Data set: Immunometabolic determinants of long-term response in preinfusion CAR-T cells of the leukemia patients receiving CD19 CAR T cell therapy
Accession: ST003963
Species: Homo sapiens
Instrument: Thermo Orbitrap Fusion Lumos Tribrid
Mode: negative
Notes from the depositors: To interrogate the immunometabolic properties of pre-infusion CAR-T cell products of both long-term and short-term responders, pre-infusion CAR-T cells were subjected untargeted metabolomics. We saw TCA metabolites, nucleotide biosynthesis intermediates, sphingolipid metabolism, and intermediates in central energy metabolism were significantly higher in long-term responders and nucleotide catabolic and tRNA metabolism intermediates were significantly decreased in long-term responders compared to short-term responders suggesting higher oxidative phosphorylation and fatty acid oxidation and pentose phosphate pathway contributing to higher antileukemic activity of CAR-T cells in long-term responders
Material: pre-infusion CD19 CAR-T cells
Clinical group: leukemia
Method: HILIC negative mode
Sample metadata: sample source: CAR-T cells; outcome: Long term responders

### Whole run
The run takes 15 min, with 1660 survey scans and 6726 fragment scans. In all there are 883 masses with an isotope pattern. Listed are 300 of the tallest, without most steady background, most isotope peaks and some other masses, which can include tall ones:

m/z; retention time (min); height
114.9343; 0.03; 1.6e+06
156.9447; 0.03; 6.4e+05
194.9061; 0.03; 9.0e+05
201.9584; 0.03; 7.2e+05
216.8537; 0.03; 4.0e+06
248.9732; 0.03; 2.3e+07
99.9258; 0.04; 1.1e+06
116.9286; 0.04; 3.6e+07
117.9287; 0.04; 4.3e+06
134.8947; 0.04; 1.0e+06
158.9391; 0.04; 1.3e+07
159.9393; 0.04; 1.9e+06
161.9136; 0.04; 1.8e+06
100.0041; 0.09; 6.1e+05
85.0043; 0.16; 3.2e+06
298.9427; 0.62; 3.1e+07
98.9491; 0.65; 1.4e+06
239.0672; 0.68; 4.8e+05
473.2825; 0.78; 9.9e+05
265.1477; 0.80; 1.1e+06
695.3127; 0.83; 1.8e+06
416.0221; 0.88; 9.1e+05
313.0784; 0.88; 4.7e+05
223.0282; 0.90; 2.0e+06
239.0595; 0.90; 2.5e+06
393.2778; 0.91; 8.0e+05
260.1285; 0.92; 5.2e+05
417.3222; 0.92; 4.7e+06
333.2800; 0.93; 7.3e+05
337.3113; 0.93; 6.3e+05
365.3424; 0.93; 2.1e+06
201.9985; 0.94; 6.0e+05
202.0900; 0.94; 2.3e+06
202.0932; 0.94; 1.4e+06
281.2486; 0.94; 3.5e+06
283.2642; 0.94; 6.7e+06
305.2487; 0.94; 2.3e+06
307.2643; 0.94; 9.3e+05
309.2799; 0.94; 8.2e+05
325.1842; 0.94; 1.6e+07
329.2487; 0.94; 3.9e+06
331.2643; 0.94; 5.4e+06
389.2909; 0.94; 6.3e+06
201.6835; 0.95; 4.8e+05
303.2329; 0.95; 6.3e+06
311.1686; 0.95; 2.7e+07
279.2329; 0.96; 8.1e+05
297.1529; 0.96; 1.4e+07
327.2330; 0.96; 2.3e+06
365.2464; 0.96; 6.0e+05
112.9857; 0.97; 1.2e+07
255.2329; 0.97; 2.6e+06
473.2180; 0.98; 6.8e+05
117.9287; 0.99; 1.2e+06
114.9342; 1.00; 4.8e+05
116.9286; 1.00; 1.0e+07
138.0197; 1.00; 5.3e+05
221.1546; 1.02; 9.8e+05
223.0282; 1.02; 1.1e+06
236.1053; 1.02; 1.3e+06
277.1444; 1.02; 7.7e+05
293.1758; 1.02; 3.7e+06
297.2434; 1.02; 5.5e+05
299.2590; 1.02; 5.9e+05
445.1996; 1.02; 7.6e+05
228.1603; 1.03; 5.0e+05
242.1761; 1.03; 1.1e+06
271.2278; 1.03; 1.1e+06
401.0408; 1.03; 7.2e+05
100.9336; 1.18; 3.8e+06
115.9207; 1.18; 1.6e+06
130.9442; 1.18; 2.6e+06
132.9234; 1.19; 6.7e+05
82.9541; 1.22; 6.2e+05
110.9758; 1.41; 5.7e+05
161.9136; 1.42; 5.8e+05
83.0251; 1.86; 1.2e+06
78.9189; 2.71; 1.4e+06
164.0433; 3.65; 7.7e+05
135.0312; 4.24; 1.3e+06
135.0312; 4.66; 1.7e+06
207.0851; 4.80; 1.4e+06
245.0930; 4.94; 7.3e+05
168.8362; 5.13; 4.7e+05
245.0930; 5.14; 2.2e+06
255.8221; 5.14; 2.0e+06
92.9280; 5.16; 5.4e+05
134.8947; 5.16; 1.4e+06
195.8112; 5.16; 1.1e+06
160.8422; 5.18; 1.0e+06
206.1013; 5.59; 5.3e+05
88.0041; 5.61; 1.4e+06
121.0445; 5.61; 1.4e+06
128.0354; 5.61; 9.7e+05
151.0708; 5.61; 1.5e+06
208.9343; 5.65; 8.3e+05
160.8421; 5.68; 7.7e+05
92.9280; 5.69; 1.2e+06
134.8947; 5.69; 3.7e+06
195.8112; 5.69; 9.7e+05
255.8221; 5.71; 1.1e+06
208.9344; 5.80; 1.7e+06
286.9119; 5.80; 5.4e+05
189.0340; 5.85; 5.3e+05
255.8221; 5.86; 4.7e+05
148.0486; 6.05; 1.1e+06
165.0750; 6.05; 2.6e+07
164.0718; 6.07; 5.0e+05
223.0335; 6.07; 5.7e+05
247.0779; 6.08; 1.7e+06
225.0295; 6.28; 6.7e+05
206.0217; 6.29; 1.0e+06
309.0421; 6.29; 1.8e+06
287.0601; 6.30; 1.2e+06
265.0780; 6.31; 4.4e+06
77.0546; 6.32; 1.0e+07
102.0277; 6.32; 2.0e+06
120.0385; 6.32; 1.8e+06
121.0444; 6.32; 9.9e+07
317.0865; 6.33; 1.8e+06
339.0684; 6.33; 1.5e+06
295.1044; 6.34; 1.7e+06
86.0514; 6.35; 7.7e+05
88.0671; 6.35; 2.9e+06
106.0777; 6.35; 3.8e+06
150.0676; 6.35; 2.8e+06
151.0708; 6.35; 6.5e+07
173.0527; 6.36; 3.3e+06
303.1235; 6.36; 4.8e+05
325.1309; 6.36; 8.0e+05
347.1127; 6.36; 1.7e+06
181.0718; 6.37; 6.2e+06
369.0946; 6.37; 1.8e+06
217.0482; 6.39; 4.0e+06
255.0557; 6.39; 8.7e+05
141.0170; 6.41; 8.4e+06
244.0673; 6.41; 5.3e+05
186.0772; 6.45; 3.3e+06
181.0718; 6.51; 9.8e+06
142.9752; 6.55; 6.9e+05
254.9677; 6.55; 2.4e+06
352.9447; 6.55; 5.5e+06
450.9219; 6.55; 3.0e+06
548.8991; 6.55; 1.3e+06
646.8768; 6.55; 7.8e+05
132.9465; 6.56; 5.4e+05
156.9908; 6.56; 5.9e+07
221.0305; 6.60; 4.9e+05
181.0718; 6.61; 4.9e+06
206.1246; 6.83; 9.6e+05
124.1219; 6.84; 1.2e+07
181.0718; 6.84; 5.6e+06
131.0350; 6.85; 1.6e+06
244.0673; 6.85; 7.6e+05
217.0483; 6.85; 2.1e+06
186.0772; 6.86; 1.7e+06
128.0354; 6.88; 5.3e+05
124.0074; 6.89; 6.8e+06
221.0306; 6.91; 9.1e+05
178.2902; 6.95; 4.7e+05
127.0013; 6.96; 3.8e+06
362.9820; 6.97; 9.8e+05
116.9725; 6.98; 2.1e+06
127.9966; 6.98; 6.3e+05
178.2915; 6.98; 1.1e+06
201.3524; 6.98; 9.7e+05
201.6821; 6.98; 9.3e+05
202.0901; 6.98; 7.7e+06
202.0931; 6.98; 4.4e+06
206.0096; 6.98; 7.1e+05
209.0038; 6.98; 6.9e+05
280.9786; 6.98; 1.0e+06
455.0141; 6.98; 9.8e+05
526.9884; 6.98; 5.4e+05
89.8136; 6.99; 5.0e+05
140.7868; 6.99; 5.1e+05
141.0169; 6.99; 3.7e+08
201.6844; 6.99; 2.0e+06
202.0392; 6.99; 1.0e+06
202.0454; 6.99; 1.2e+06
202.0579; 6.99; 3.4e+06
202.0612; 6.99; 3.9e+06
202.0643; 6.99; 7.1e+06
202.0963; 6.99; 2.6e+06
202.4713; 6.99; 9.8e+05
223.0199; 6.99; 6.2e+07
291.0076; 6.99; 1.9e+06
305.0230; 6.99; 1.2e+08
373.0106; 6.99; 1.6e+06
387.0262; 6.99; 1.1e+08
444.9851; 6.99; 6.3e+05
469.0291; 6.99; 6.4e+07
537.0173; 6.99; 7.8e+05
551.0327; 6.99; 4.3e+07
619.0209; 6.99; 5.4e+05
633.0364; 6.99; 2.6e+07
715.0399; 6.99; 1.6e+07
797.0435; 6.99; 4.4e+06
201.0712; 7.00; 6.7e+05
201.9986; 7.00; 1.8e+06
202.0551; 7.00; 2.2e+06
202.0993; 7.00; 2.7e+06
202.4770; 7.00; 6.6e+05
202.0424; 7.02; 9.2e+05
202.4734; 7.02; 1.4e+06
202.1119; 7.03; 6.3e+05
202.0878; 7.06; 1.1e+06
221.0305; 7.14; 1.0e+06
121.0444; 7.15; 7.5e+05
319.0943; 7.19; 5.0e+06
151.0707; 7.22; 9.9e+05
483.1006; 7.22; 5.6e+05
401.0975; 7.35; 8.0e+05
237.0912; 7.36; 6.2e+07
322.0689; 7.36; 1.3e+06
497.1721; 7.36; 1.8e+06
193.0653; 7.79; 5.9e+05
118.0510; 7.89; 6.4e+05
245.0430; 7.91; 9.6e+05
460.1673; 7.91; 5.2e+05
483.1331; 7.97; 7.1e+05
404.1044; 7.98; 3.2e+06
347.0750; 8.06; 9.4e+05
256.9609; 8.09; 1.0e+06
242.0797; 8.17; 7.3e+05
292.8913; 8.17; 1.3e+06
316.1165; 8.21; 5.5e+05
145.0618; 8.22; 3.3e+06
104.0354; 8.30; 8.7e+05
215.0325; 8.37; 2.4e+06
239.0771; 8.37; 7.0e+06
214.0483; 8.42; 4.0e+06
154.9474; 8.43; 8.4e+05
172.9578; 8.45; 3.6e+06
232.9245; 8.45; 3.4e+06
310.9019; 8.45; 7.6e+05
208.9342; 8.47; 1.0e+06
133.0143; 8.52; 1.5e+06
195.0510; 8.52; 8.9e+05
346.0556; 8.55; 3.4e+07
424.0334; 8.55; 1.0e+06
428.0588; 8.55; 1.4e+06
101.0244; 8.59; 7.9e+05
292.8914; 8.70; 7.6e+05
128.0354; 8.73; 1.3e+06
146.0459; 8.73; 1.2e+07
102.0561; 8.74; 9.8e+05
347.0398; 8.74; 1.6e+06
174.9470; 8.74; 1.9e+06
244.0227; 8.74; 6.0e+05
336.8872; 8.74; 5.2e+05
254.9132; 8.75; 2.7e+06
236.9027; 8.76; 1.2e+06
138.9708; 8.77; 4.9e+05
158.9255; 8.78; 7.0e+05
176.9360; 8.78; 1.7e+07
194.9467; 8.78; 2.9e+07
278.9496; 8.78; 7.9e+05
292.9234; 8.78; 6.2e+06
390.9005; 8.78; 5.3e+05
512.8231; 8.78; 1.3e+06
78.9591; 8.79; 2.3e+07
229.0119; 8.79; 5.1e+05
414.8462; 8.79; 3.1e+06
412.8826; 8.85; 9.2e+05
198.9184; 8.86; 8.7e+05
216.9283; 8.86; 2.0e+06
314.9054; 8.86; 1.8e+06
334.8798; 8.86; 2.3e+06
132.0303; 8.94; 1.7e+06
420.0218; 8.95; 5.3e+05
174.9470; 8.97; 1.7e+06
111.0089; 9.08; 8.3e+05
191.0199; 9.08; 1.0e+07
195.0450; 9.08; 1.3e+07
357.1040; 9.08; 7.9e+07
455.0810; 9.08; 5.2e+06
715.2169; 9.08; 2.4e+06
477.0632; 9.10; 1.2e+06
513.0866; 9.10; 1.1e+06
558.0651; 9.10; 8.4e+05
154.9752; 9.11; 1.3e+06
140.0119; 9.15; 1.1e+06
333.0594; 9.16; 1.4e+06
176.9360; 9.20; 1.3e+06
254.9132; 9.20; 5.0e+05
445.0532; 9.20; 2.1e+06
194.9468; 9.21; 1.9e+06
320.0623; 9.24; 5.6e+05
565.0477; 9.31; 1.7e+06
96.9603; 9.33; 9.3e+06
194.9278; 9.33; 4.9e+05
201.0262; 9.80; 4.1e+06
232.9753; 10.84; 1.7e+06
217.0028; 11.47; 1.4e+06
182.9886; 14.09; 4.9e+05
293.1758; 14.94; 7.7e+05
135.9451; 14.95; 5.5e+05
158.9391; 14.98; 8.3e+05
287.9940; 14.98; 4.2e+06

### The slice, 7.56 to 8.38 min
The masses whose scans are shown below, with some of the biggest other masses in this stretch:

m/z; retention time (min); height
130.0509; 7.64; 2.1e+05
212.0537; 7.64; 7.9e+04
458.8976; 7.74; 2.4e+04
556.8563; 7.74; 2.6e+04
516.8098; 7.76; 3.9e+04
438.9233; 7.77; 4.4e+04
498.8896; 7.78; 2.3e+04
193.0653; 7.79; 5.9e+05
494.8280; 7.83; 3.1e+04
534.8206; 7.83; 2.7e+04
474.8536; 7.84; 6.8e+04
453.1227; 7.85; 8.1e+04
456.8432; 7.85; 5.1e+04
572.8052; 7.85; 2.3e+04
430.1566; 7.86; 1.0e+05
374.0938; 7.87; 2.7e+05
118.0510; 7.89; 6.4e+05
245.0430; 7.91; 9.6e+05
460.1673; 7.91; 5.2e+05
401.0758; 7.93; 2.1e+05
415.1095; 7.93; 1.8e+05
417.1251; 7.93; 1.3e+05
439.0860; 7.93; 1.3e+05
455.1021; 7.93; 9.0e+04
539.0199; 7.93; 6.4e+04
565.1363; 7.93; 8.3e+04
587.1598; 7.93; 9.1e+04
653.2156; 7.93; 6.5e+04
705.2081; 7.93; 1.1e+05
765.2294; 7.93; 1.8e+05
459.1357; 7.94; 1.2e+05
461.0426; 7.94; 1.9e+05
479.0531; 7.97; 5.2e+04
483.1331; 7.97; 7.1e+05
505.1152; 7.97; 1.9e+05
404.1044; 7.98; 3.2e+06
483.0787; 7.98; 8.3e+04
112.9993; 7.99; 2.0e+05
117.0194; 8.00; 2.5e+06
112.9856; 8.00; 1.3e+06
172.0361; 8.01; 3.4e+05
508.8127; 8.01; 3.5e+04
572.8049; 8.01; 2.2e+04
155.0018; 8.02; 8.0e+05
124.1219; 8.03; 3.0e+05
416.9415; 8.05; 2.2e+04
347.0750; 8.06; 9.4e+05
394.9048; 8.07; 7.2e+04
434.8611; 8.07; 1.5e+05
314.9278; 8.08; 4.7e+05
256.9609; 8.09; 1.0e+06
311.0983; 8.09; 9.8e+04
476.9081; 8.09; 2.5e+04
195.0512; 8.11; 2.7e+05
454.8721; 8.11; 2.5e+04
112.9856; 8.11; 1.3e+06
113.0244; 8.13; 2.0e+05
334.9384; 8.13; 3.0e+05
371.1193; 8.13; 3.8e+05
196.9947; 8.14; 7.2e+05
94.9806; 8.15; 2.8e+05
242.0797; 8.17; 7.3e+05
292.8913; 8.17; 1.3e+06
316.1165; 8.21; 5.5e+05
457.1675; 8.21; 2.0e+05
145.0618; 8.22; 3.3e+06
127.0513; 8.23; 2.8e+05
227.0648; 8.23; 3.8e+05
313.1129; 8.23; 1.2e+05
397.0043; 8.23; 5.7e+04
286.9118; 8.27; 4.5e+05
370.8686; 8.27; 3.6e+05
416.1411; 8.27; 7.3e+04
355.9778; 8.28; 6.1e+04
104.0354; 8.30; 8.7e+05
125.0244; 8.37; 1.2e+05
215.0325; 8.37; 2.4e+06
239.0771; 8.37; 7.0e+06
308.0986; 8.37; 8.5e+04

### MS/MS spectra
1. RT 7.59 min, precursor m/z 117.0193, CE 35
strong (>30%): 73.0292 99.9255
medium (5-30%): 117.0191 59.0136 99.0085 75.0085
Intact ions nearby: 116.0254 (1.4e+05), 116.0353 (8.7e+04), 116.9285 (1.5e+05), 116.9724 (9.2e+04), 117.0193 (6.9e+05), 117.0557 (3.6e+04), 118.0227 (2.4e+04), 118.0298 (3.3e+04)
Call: Neutral losses: H2O to 99.0085, CO2 to 73.0292. Tentatively Succinic acid, O=C(O)CCC(=O)O (C4H6O4, [M-H]-). Estimated probability 0.63.
Ranked candidates for C4H6O4 [M-H]-:
Succinic acid, O=C(O)CCC(=O)O: 63%
not listed: 37%

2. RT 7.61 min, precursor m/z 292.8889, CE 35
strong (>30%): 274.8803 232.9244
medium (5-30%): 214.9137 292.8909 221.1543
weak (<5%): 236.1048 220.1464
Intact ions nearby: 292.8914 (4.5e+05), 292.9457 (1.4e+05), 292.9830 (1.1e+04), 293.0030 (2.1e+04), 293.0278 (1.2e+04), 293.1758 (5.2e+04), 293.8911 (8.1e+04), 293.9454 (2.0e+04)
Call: Likely inorganic or metal-containing ion. Estimated probability 0.80.

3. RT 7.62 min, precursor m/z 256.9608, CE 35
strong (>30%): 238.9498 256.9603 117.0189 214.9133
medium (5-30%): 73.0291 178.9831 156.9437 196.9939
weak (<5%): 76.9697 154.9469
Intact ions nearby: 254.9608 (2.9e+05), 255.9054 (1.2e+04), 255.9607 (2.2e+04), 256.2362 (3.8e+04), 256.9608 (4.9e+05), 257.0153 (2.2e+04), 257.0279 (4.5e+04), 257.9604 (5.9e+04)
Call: Likely inorganic or metal-containing ion. Estimated probability 0.80.

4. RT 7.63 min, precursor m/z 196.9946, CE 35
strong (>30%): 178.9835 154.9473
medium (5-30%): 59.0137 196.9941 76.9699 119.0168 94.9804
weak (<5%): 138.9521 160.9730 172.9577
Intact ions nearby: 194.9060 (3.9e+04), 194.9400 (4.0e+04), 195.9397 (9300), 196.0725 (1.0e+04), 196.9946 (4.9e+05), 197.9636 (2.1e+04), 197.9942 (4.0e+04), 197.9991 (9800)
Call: Likely inorganic or metal-containing ion. A better scan would help confirm this. Estimated probability 0.78.

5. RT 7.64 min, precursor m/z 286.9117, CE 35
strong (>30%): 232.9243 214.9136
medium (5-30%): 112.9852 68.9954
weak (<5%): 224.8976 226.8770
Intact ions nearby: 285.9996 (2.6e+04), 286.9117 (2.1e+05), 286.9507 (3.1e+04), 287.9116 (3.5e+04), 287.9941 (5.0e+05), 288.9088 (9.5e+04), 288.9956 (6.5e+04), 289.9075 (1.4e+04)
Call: Likely inorganic or metal-containing ion. Estimated probability 0.80.

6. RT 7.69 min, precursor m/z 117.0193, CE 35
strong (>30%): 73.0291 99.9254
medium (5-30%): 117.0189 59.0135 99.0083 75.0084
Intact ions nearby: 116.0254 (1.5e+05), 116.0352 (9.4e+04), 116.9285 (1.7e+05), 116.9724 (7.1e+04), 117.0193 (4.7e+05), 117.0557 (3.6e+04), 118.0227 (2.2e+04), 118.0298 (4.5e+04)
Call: Neutral losses: CO2 to 73.0291. Tentatively Succinic acid, O=C(O)CCC(=O)O (C4H6O4, [M-H]-). Estimated probability 0.63.
Ranked candidates for C4H6O4 [M-H]-:
Succinic acid, O=C(O)CCC(=O)O: 63%
not listed: 37%

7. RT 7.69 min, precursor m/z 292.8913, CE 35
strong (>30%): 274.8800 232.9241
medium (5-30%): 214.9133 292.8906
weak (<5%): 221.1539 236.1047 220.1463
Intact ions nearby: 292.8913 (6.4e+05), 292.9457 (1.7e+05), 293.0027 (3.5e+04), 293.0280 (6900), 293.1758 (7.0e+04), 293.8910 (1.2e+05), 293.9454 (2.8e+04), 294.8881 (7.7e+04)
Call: Likely inorganic or metal-containing ion. Estimated probability 0.80.

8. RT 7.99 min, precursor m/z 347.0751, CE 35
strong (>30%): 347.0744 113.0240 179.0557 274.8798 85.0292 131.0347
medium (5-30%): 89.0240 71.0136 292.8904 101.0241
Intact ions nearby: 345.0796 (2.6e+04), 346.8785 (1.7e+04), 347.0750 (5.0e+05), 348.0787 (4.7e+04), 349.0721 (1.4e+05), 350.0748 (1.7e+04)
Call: Fragments with one fitting formula: 131.0347 C5H7O4-, 113.0240 C5H5O3-, 89.0240 C3H5O3-, 85.0292 C4H5O2-, 71.0136 C3H3O2-.

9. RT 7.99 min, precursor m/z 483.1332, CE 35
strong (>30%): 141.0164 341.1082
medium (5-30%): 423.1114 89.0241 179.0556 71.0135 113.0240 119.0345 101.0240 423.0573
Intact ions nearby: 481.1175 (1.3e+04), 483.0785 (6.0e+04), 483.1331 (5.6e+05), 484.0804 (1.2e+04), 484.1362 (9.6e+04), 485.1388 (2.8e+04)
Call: Neutral losses: C2H4O2 to 423.1114. Fragments with one fitting formula: 119.0345 C4H7O4-, 113.0240 C5H5O3-, 101.0240 C4H5O3-, 89.0241 C3H5O3-, 71.0135 C3H3O2-.

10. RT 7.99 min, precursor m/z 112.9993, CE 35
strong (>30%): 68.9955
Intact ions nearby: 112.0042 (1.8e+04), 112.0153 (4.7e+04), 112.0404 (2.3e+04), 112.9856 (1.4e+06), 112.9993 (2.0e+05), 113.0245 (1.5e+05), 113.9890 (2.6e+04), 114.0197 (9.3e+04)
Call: Ion formula C3HN2O3-; adduct and structure open. Much of the strong signal is not assigned to this ion. The spectrum may be mixed.

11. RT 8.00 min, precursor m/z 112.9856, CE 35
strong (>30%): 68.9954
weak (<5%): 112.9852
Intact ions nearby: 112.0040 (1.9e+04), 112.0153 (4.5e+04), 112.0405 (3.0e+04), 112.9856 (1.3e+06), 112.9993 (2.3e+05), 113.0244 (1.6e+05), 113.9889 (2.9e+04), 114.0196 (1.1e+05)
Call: Neutral losses: CO2 to 68.9954. [M-H]- of C2HF3O2, probably Trifluoroacetic acid, O=C(O)C(F)(F)F. Estimated probability 0.82.
Ranked candidates for C2HF3O2 [M-H]-:
Trifluoroacetic acid, O=C(O)C(F)(F)F: 82%
not listed: 18%

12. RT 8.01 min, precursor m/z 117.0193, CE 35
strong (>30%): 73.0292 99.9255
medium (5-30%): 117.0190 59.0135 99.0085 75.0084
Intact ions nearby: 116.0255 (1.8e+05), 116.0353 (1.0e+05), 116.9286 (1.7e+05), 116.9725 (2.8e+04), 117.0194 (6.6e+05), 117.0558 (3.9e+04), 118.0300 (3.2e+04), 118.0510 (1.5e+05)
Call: Neutral losses: H2O to 99.0085, CO2 to 73.0292. Tentatively Succinic acid, O=C(O)CCC(=O)O (C4H6O4, [M-H]-). Estimated probability 0.63.
Ranked candidates for C4H6O4 [M-H]-:
Succinic acid, O=C(O)CCC(=O)O: 63%
not listed: 37%

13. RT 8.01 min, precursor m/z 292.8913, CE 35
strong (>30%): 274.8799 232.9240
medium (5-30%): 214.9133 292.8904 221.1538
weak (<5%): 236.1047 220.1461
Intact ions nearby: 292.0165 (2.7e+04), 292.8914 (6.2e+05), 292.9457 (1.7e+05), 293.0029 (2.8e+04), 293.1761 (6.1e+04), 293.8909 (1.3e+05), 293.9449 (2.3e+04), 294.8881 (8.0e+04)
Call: Likely inorganic or metal-containing ion. Estimated probability 0.80.

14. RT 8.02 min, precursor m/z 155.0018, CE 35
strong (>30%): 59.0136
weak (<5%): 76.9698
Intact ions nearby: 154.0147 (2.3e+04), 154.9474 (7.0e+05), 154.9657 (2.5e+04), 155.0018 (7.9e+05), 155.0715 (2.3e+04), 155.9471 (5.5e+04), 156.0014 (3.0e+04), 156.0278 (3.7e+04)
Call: Ion formula probably C3H7O5S-. This spectrum alone may not be enough to confirm it. Estimated probability 0.84.
Ranked candidates for C3H8O5S [M-H]-:
LLQ, O=S(=O)(O)CC(O)CO: 45%
2,2-dihydroxypropane-1-sulfonic acid, CC(O)(O)CS(=O)(=O)O: 3%
not listed: 52%

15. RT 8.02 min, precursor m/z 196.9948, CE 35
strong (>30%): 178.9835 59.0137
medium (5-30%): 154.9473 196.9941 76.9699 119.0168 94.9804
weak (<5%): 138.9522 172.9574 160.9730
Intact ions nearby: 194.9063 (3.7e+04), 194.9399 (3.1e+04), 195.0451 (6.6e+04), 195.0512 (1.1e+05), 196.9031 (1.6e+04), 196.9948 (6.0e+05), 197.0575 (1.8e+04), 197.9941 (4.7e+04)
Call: Likely inorganic or metal-containing ion. A better scan would help confirm this. Estimated probability 0.77.

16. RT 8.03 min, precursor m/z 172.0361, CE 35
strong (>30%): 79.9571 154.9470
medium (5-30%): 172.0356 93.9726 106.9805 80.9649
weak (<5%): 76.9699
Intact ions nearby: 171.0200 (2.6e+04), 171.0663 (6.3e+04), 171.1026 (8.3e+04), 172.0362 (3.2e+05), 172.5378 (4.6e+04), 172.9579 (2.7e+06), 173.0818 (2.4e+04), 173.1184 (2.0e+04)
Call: Likely multiply charged ion. Another ion of the same compound would help confirm this. Estimated probability 0.90.

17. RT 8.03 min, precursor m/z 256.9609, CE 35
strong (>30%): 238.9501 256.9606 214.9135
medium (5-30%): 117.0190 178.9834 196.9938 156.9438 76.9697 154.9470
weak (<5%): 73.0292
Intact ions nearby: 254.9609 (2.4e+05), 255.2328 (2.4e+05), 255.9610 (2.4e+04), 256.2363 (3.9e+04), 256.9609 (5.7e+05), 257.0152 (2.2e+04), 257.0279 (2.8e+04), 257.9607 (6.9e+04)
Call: Likely inorganic or metal-containing ion. Estimated probability 0.80.

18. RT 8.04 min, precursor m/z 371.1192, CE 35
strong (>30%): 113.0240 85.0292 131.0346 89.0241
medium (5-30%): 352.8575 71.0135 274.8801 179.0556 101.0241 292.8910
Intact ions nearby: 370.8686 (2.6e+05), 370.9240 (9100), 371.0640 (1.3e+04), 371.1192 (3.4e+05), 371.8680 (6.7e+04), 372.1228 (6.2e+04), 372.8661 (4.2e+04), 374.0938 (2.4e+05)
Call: Ion formula C13H23O12-; adduct and structure open. Estimated probability 0.99.

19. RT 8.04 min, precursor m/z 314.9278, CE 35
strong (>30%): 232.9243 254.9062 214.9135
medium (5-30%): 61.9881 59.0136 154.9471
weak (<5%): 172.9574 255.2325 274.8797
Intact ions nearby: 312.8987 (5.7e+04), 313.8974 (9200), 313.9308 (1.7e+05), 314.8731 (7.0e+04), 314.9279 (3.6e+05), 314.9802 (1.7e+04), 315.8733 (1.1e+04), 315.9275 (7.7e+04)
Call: Likely inorganic or metal-containing ion. Estimated probability 0.80.

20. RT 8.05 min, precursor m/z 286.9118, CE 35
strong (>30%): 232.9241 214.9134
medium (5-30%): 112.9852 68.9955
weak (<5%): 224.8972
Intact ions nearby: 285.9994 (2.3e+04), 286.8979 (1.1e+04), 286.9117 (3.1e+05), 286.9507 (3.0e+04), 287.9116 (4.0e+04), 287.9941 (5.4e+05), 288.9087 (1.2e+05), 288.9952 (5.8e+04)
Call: Likely inorganic or metal-containing ion. Estimated probability 0.80.

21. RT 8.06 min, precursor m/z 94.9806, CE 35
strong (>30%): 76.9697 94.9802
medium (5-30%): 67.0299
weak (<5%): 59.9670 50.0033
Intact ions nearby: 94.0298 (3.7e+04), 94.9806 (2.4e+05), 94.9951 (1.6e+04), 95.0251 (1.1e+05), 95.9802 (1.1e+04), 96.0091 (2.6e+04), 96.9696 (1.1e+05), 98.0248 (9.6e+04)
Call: Likely inorganic or metal-containing ion. A better scan would help confirm this. Estimated probability 0.78.

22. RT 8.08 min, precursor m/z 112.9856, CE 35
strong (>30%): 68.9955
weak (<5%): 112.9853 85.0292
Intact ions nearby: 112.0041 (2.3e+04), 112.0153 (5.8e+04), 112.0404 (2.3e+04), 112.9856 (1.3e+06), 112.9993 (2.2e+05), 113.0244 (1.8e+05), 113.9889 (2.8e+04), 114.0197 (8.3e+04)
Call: Neutral losses: CO2 to 68.9955. [M-H]- of C2HF3O2, probably Trifluoroacetic acid, O=C(O)C(F)(F)F. Estimated probability 0.82.
Ranked candidates for C2HF3O2 [M-H]-:
Trifluoroacetic acid, O=C(O)C(F)(F)F: 82%
not listed: 18%

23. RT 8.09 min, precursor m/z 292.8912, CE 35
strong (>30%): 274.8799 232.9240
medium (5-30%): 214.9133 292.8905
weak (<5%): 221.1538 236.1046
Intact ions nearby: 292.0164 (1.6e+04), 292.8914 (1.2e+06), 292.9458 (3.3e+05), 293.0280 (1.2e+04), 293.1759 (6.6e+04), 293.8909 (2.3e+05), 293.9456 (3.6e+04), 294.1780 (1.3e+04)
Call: Likely inorganic or metal-containing ion. Estimated probability 0.80.

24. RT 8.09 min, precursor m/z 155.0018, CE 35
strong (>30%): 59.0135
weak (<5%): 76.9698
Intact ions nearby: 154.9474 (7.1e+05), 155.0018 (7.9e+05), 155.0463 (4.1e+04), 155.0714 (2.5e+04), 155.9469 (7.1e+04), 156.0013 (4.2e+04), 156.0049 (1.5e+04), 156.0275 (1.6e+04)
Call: Ion formula probably C3H7O5S-. This spectrum alone may not be enough to confirm it. Estimated probability 0.84. The spectrum may be mixed.
Ranked candidates for C3H8O5S [M-H]-:
LLQ, O=S(=O)(O)CC(O)CO: 45%
2,2-dihydroxypropane-1-sulfonic acid, CC(O)(O)CS(=O)(=O)O: 3%
not listed: 52%

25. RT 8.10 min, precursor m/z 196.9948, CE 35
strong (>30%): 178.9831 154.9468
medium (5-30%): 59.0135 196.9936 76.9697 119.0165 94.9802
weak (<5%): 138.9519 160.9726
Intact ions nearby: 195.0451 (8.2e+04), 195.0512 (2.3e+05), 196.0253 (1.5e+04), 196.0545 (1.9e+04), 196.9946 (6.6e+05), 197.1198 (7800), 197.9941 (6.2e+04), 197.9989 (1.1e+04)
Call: Likely inorganic or metal-containing ion. Estimated probability 0.80.

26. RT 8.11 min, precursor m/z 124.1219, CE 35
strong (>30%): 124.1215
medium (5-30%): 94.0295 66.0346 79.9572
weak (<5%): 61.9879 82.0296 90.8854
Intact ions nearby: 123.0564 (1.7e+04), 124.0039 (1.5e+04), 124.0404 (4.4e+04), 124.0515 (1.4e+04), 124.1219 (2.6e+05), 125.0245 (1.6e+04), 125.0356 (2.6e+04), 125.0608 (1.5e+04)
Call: Not annotated.

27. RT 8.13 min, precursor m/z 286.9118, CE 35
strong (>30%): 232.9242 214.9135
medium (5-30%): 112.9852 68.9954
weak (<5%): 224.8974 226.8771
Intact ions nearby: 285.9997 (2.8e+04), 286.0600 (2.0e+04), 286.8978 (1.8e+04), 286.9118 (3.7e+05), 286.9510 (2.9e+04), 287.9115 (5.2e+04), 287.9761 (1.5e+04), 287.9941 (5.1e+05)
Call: Likely inorganic or metal-containing ion. Estimated probability 0.80.

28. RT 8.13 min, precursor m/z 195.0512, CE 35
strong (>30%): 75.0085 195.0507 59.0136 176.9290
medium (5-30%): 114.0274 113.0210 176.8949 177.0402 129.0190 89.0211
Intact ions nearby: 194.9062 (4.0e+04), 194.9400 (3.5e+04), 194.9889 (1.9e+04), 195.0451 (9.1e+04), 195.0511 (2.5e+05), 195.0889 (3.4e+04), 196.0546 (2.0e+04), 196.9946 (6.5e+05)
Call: Neutral losses: H2O to 177.0402. Tentatively Gluconic acid, O=C(O)C(O)C(O)C(O)C(O)CO or a related isomer (C6H12O7, [M-H]-). Estimated probability 0.58.

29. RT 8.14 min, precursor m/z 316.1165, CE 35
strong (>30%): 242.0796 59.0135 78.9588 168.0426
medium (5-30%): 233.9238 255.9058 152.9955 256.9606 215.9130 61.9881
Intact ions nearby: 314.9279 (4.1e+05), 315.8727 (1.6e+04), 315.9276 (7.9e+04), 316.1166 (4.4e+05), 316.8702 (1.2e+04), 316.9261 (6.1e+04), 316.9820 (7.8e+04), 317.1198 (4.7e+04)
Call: [M+CH3COO]- of C8H20NO6P, probably Glycero-3-phosphocholine, C[N+](C)(C)CCOP(=O)([O-])OCC(O)CO. Estimated probability 0.88.
Ranked candidates for C8H20NO6P [M+CH3COO]-:
Glycero-3-phosphocholine, C[N+](C)(C)CCOP(=O)([O-])OCC(O)CO: 88%
beta-glycerylphosphocholine, C[N+](C)(C)CCOP(=O)([O-])OC(CO)CO: 5%
not listed: 7%

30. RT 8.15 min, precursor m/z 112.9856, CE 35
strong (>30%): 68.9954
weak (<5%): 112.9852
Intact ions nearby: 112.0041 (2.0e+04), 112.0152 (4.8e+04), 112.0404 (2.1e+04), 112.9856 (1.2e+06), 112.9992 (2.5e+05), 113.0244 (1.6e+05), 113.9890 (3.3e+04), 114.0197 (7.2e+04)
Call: Neutral losses: CO2 to 68.9954. [M-H]- of C2HF3O2, probably Trifluoroacetic acid, O=C(O)C(F)(F)F. Estimated probability 0.82.
Ranked candidates for C2HF3O2 [M-H]-:
Trifluoroacetic acid, O=C(O)C(F)(F)F: 82%
not listed: 18%

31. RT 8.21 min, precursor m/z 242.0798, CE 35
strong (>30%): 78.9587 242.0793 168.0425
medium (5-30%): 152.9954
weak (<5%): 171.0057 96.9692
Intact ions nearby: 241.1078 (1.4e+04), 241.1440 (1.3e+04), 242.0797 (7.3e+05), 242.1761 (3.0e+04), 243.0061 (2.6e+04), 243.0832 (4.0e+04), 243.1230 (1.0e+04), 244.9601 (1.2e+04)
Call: Elutes with scan 29, which has this ion among its fragments, so it may be a piece broken off in the ion source. Without that clue: Ion formula C7H17NO6P-; adduct and structure open. Estimated probability 1.00.

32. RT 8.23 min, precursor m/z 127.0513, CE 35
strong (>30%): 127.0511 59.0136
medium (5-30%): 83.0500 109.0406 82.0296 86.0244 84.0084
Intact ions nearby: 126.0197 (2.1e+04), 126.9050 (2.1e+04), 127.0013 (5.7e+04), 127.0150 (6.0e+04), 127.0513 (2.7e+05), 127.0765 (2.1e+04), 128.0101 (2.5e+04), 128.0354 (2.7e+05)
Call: Ion formula C5H7N2O2-; adduct and structure open. Estimated probability 1.00.

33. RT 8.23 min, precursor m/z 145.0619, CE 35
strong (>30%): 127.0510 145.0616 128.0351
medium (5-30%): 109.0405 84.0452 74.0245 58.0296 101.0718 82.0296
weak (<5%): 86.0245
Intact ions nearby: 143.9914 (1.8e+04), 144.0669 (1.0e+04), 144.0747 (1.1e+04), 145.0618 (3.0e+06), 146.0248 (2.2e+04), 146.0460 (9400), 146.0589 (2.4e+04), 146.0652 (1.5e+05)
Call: Putatively Glutamine (C5H10N2O3, [M-H]-): N=C(O)CCC(N)C(=O)O Alternative with the same formula: Ala-gly (CC(N)C(=O)NCC(=O)O).

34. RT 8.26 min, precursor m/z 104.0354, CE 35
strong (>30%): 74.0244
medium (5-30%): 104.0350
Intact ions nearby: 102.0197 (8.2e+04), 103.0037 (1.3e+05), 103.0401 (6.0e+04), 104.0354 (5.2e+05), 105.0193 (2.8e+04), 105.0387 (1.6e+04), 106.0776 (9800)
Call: Likely formula C3H7NO3 ([M-H]-, ion C3H6NO3-). Estimated probability 0.98.
Ranked candidates for C3H7NO3 [M-H]-:
SERINE, NC(CO)C(=O)O: 48%
2,3-dihydroxypropanamide, NC(=O)C(O)CO: 5%
not listed: 47%

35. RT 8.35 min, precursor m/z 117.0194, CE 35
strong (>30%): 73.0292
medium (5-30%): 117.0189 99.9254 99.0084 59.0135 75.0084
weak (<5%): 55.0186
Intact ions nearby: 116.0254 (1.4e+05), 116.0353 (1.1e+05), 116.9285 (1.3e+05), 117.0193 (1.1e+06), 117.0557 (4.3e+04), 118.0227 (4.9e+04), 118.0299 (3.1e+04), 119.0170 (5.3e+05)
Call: Ion formula C4H5O4-; adduct and structure open. Estimated probability 1.00.

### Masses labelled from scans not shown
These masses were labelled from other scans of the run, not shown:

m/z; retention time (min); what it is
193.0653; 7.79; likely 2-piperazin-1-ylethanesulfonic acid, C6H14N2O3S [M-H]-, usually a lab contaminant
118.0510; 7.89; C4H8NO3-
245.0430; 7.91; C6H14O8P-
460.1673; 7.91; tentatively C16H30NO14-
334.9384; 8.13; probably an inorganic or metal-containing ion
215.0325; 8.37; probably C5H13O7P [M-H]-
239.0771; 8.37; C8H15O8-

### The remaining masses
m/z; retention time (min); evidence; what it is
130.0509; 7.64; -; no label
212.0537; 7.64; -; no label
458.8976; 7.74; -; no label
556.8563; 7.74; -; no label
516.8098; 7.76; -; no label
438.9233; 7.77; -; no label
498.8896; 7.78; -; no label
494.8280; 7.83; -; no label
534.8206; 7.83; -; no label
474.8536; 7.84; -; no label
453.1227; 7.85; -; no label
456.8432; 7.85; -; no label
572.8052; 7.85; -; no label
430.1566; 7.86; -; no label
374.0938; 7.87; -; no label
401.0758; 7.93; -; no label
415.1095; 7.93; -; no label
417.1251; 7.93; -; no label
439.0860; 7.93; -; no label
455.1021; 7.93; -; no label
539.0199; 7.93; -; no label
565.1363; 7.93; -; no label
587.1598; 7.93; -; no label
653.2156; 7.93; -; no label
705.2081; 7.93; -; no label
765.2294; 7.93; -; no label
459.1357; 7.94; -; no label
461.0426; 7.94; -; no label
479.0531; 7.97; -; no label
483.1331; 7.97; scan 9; no label
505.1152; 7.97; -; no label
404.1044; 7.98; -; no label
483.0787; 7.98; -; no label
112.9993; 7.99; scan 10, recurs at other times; probably C3HN2O3- (the spectrum may be mixed) (perhaps background, or a peak's tail)
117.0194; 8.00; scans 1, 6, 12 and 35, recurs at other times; tentatively Succinic acid, C4H6O4 [M-H]- (perhaps background, or a peak's tail)
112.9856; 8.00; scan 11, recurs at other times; likely Trifluoroacetic acid, C2HF3O2 [M-H]-, usually a lab contaminant (perhaps background, or a peak's tail)
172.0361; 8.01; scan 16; probably a multiply charged ion
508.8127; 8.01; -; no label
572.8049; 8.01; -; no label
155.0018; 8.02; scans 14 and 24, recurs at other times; tentatively C3H7O5S- (perhaps background, or a peak's tail)
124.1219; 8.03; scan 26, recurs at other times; no label (perhaps background, or a peak's tail)
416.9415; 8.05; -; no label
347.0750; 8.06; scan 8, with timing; probably [M+Cl]- of the molecule that gives 371.1193 (C11H20O10)
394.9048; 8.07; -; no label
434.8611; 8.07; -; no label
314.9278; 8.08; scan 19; probably an inorganic or metal-containing ion
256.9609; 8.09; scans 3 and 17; probably an inorganic or metal-containing ion
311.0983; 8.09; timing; probably [M-H]- of the molecule that gives 371.1193 (C11H20O10)
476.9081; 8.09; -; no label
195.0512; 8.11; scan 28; tentatively Gluconic acid or an isomer, C6H12O7 [M-H]-
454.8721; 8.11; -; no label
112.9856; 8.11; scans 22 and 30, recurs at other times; likely Trifluoroacetic acid, C2HF3O2 [M-H]-, usually a lab contaminant (perhaps background, or a peak's tail)
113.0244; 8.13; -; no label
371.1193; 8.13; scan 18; C13H23O12-, which with 311.0983 and 347.0750 fits [M+CH3COO]- of C11H20O10
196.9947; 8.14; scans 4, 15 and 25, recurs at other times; probably an inorganic or metal-containing ion (perhaps background, or a peak's tail)
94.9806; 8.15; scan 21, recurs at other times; probably an inorganic or metal-containing ion (perhaps background, or a peak's tail)
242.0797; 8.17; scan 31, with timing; C7H17NO6P-, probably an in-source fragment of the molecule that gives 316.1165 (likely Glycero-3-phosphocholine)
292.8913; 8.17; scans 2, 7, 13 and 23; probably an inorganic or metal-containing ion
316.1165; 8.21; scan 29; likely Glycero-3-phosphocholine, C8H20NO6P [M+CH3COO]-
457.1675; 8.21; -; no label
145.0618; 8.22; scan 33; putatively Glutamine or an isomer, C5H10N2O3 [M-H]-
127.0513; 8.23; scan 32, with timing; probably [M-H-H2O]- of the molecule that gives 145.0618 (putatively Glutamine or an isomer)
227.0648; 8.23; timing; probably [M-H+CH3COONa]- of the molecule that gives 145.0618 (putatively Glutamine or an isomer)
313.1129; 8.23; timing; probably [2M+Na-2H]- of the molecule that gives 145.0618 (putatively Glutamine or an isomer)
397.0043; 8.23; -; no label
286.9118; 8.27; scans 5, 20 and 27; probably an inorganic or metal-containing ion
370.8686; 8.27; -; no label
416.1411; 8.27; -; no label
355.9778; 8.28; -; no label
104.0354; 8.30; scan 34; probably C3H7NO3 [M-H]-
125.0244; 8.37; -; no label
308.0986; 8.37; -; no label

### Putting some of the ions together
- At 8.13 min, 3 masses probably come from one molecule, C11H20O10: 371.1193 [M+CH3COO]-, 311.0983 [M-H]- and 347.0750 [M+Cl]-.
- At 8.21 min, 2 masses probably come from one molecule, likely Glycero-3-phosphocholine (C8H20NO6P): 316.1165 [M+CH3COO]- and 242.0797 fragment.
- At 8.22 min, 4 masses probably come from one molecule, putatively Glutamine or an isomer (C5H10N2O3): 145.0618 [M-H]-, 227.0648 [M-H+CH3COONa]-, 127.0513 [M-H-H2O]- and 313.1129 [2M+Na-2H]-.